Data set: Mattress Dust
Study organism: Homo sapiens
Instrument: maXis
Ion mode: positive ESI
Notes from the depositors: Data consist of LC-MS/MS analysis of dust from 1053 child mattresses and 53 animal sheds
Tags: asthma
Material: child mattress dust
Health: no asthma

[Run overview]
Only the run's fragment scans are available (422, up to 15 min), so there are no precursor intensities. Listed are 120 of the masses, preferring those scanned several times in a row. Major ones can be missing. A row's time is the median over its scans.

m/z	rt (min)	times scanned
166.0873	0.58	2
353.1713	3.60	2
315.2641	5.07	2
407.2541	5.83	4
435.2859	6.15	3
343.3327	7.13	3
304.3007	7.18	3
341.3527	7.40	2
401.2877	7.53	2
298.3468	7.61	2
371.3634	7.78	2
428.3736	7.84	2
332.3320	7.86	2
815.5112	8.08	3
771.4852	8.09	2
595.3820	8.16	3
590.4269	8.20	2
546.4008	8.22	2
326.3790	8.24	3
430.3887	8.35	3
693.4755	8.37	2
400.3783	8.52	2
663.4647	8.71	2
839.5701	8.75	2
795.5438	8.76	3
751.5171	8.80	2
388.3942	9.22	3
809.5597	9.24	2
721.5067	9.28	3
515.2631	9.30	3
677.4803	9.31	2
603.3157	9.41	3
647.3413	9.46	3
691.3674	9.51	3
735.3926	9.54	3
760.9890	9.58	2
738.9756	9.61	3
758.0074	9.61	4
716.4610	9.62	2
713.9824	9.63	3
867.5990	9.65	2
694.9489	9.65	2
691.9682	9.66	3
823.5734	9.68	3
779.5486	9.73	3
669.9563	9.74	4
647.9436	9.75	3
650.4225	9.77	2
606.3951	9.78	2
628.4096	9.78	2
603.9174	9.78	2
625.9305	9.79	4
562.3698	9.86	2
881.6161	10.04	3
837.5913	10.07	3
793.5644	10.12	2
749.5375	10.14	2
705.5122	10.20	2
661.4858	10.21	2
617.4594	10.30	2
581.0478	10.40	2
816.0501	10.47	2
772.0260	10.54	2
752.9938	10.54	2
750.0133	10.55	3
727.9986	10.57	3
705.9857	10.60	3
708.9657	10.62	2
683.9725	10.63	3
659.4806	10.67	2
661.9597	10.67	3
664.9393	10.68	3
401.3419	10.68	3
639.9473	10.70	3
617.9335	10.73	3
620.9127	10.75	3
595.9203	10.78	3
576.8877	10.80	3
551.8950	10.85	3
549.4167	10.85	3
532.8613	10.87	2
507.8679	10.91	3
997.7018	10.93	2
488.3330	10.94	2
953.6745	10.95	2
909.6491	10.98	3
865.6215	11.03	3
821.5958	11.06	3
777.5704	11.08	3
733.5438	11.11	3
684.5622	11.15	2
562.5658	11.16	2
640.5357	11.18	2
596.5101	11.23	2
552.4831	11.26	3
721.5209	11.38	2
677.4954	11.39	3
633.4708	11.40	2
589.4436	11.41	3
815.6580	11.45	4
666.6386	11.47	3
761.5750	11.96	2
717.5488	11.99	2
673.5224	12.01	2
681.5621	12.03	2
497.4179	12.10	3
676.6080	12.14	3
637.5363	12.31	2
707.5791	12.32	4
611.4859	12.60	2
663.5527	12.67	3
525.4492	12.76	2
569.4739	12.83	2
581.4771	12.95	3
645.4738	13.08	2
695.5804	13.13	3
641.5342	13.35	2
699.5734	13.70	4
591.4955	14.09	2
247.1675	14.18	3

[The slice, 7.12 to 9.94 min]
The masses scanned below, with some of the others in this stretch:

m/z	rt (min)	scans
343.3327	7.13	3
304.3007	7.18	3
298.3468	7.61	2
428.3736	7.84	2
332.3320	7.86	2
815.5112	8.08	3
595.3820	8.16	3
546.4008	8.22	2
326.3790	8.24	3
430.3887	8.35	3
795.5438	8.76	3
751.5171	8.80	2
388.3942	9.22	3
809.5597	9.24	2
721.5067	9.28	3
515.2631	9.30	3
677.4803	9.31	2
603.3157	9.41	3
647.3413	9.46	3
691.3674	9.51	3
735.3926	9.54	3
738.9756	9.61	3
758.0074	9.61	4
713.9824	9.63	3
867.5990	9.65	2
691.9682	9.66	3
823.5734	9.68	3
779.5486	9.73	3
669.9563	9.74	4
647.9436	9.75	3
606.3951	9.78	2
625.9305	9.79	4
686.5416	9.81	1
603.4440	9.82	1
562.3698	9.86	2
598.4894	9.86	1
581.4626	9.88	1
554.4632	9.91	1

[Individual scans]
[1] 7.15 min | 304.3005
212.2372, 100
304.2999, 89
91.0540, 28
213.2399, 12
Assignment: Benzododecinium, CCCCCCCCCCCC[N+](C)(C)Cc1ccccc1 or a close isomer (C21H38N, [M]+). Confidence 0.97. Class: Benzene and substituted derivatives.
Assigned peaks: m/z 304.2999 precursor; m/z 212.2372 C14H30N+ loss of C7H8; m/z 91.0540 C7H7+

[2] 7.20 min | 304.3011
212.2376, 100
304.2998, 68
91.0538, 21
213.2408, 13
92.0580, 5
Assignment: Benzododecinium, CCCCCCCCCCCC[N+](C)(C)Cc1ccccc1 or a close isomer (C21H38N, [M]+). Confidence 0.97. Class: Benzene and substituted derivatives.
Assigned peaks: m/z 304.2998 precursor; m/z 212.2376 C14H30N+ loss of C7H8; m/z 91.0538 C7H7+

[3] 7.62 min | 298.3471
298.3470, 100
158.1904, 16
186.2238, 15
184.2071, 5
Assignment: The ion is C20H44N+. Confidence 1.00. Class: Organonitrogen compounds.
Assigned peaks: m/z 298.3470 precursor; m/z 184.2071 C12H26N+ loss of C8H18; m/z 158.1904 C10H24N+ loss of C10H20

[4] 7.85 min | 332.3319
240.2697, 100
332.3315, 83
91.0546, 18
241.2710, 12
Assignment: Benzyl-dimethyl-tetradecylammonium, CCCCCCCCCCCCCC[N+](C)(C)Cc1ccccc1 or a close isomer (C23H42N, [M]+). Confidence 0.97. Class: Benzene and substituted derivatives.
Assigned peaks: m/z 332.3315 precursor; m/z 240.2697 C16H34N+ loss of C7H8; m/z 91.0546 C7H7+

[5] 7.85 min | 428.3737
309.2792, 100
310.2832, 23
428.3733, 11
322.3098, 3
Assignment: The ion is C25H50NO4+. Confidence 0.98.
Assigned peaks: m/z 428.3733 precursor; m/z 309.2792 C20H37O2+ loss of C5H13NO2

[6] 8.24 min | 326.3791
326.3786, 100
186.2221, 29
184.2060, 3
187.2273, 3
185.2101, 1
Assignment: Didecyl-dimethylammonium, CCCCCCCCCC[N+](C)(C)CCCCCCCCCC or a close isomer (C22H48N, [M]+). Confidence 0.96. Class: Organonitrogen compounds.
Assigned peaks: m/z 326.3786 precursor; m/z 186.2221 C12H28N+ loss of C10H20; m/z 184.2060 C12H26N+ loss of C10H22

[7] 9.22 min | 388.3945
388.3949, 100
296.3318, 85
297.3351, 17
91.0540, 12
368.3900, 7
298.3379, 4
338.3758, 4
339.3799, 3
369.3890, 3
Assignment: N-Benzyldimethylstearyl ammonium, CCCCCCCCCCCCCCCCCC[N+](C)(C)Cc1ccccc1 or a close isomer (C27H50N, [M]+). Confidence 0.99. Class: Benzene and substituted derivatives.
Assigned peaks: m/z 388.3949 precursor; m/z 338.3758 C23H48N+ loss of C4H2; m/z 296.3318 C20H42N+ loss of C7H8; m/z 91.0540 C7H7+

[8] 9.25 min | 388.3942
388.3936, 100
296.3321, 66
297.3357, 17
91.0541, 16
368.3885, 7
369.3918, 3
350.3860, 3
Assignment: N-Benzyldimethylstearyl ammonium, CCCCCCCCCCCCCCCCCC[N+](C)(C)Cc1ccccc1 or a close isomer (C27H50N, [M]+). Confidence 0.93. Class: Benzene and substituted derivatives.
Assigned peaks: m/z 388.3936 precursor; m/z 296.3321 C20H42N+ loss of C7H8; m/z 91.0541 C7H7+

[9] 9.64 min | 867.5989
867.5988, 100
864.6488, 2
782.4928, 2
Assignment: Ion formula probably C43H88NaO15+. A better scan would help confirm this.

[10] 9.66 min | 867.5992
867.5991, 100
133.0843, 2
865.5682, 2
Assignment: [M+Na]+ of C43H88O15; a weak lead is CCCCCCCCCCCCCCCOCCOCCOCCOCCOCCOCCOCCOCCOCCOCCOCCOCCOCCOCCO or something close to it. A better scan would help confirm this. Confidence 0.52.

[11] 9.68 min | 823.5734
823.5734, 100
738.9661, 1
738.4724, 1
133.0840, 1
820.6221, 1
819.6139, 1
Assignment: Ion formula probably C41H84NaO14+. This ion alone may not settle the call.

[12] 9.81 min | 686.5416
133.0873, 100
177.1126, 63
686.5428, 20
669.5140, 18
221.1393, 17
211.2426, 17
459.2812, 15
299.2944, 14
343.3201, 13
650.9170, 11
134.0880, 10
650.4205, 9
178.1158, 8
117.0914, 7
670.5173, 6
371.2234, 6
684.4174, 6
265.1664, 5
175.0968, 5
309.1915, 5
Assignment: Likely formula C35H72O11 ([M+NH4]+, ion C35H76NO11+). Confidence 0.89. Class: Organooxygen compounds.
Assigned peaks: m/z 686.5428 precursor; m/z 669.5140 C35H73O11+ loss of NH3; m/z 459.2812 C20H43O11+; m/z 343.3201 C21H43O3+; m/z 309.1915 C14H29O7+; m/z 299.2944 C19H39O2+; m/z 265.1664 C12H25O6+; m/z 221.1393 C10H21O5+; m/z 211.2426 C15H31+; m/z 175.0968 C8H15O4+; m/z 117.0914 C6H13O2+
Ranked candidates for C35H72O11 [M+NH4]+: CCCCCCCCCCCCCCCOCCOCCOCCOCCOCCOCCOCCOCCOCCOCCO, p=0.52; something else, p=0.48

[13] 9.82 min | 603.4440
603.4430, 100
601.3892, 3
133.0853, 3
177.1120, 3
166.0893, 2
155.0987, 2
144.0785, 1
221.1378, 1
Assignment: Likely formula C31H64O9 ([M+Na]+, ion C31H64NaO9+). A better scan would help confirm this. Confidence 0.77.
Ranked candidates for C31H64O9 [M+Na]+: CCCCCCCCCCCCCOCCOCCOCCOCCOCCOCCOCCOCCOCC, p=0.12; CCCCCCCCCCCCCCCOCCOCCOCCOCCOCCOCCOCCOCCO, p=0.04; CCCCCCCCCCCCOCC(C)OCC(C)OCC(C)OCCOCCOCCOCCOCCO, p=0.03; something else, p=0.81

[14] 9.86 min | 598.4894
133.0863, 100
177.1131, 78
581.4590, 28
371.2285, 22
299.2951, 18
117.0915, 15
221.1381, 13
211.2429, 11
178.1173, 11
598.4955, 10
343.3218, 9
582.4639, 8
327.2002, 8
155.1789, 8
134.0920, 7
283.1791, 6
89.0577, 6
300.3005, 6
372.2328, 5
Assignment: Comes out with scan 13, and together they fit one molecule, C31H64O9, as [M+Na]+ there and [M+NH4]+ here. [M+NH4]+ of C31H64O9; a weak lead is CCCCCCCCCCCCCCCOCCOCCOCCOCCOCCOCCOCCOCCO or something close to it. Confidence 0.51.
Assigned peaks: m/z 598.4955 precursor; m/z 581.4590 C31H65O9+ loss of NH3; m/z 371.2285 C16H35O9+; m/z 327.2002 C14H31O8+; m/z 299.2951 C19H39O2+; m/z 211.2429 C15H31+; m/z 155.1789 C11H23+; m/z 117.0915 C6H13O2+
Ranked candidates for C31H64O9 [M+NH4]+: CCCCCCCCCCCCCCCOCCOCCOCCOCCOCCOCCOCCOCCO, p=0.41; something else, p=0.59

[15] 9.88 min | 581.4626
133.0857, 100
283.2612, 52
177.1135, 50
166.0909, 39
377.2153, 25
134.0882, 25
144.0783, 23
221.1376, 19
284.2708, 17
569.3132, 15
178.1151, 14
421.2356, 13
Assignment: Appears at about the same time as scan 14, and together they fit one molecule, C31H64O9, as [M+NH4]+ there and [M+H]+ here. That would make the ion C31H65O9+.
Assigned peaks: m/z 283.2612 C18H35O2+
Ranked candidates for C31H64O9 [M+H]+: CCCCCCCCCCCCCCCOCCOCCOCCOCCOCCOCCOCCOCCO, p=0.49; something else, p=0.51

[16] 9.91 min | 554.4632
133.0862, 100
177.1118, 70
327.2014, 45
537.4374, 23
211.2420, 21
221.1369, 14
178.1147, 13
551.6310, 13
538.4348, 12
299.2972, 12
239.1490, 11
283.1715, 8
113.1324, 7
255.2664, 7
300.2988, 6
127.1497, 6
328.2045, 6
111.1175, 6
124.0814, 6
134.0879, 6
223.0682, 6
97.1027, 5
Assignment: [M+NH4]+ of C29H60O8; a weak lead is CCCCCCCCCCCCCCCOCCOCCOCCOCCOCCOCCOCCO or something close to it. Confidence 0.54. Class: Organooxygen compounds.
Assigned peaks: m/z 538.4348 C28H60NO8+ loss of CH4; m/z 537.4374 C29H61O8+ loss of NH3; m/z 327.2014 C14H31O8+; m/z 299.2972 C19H39O2+; m/z 255.2664 C17H35O+; m/z 239.1490 C10H23O6+; m/z 211.2420 C15H31+; m/z 127.1497 C9H19+; m/z 113.1324 C8H17+; m/z 111.1175 C8H15+; m/z 97.1027 C7H13+

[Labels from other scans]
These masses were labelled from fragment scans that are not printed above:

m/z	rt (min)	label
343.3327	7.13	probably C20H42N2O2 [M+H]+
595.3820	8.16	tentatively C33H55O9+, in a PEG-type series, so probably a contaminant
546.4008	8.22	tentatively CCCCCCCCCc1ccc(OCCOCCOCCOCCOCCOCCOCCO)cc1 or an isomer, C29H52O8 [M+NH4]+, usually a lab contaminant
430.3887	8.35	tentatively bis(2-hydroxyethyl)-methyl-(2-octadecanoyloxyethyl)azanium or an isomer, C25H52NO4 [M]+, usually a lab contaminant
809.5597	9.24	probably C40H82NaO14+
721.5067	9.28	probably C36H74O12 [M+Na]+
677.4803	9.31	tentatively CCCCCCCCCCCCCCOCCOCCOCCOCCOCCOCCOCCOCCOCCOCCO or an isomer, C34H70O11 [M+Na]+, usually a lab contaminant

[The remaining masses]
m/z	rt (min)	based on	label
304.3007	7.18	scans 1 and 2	Benzododecinium or an isomer, C21H38N [M]+, usually a lab contaminant
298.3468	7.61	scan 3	C20H44N+
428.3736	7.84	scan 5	C25H50NO4+
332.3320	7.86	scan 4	Benzyl-dimethyl-tetradecylammonium or an isomer, C23H42N [M]+, usually a lab contaminant
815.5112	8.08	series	probably an ethoxylated polymer, in a series with steps of C2H4O
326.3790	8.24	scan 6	Didecyl-dimethylammonium or an isomer, C22H48N [M]+, usually a lab contaminant
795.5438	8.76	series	probably an ethoxylated polymer, in a series with steps of C2H4O
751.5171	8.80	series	probably an ethoxylated polymer, in a series with steps of C2H4O
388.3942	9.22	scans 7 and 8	N-Benzyldimethylstearyl ammonium or an isomer, C27H50N [M]+, usually a lab contaminant
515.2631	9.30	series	probably an ethoxylated polymer, in a series with steps of C2H4O
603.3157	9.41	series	probably an ethoxylated polymer, in a series with steps of C2H4O
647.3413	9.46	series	probably an ethoxylated polymer, in a series with steps of C2H4O
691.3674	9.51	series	probably an ethoxylated polymer, in a series with steps of C2H4O
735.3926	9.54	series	probably an ethoxylated polymer, in a series with steps of C2H4O
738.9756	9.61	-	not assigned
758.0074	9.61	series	probably an ethoxylated polymer, in a series with steps of C2H4O
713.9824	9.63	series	probably an ethoxylated polymer, in a series with steps of C2H4O
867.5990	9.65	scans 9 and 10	tentatively CCCCCCCCCCCCCCCOCCOCCOCCOCCOCCOCCOCCOCCOCCOCCOCCOCCOCCOCCO or an isomer, C43H88O15 [M+Na]+, usually a lab contaminant
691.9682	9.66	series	probably an ethoxylated polymer, in a series with steps of C2H4O
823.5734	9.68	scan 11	tentatively C41H84NaO14+
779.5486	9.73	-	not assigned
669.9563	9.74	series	probably an ethoxylated polymer, in a series with steps of C2H4O
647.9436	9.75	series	probably an ethoxylated polymer, in a series with steps of C2H4O
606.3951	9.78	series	probably an ethoxylated polymer, in a series with steps of C2H4O
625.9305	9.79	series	probably an ethoxylated polymer, in a series with steps of C2H4O
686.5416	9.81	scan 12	probably C35H72O11 [M+NH4]+
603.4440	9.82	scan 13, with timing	probably [M+Na]+ of the molecule that gives 598.4894 (tentatively CCCCCCCCCCCCCCCOCCOCCOCCOCCOCCOCCOCCOCCO or an isomer), usually a lab contaminant
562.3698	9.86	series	probably an ethoxylated polymer, in a series with steps of C2H4O
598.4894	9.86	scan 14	tentatively CCCCCCCCCCCCCCCOCCOCCOCCOCCOCCOCCOCCOCCO or an isomer, C31H64O9 [M+NH4]+, usually a lab contaminant
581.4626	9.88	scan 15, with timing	probably [M+H]+ of the molecule that gives 598.4894 (tentatively CCCCCCCCCCCCCCCOCCOCCOCCOCCOCCOCCOCCOCCO or an isomer), usually a lab contaminant
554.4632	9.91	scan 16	tentatively CCCCCCCCCCCCCCCOCCOCCOCCOCCOCCOCCOCCO or an isomer, C29H60O8 [M+NH4]+, usually a lab contaminant

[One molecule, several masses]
- At 9.86 min, 3 masses probably come from one molecule, tentatively CCCCCCCCCCCCCCCOCCOCCOCCOCCOCCOCCOCCOCCO or an isomer (C31H64O9), usually a lab contaminant: 598.4894 [M+NH4]+, 581.4626 [M+H]+ and 603.4440 [M+Na]+.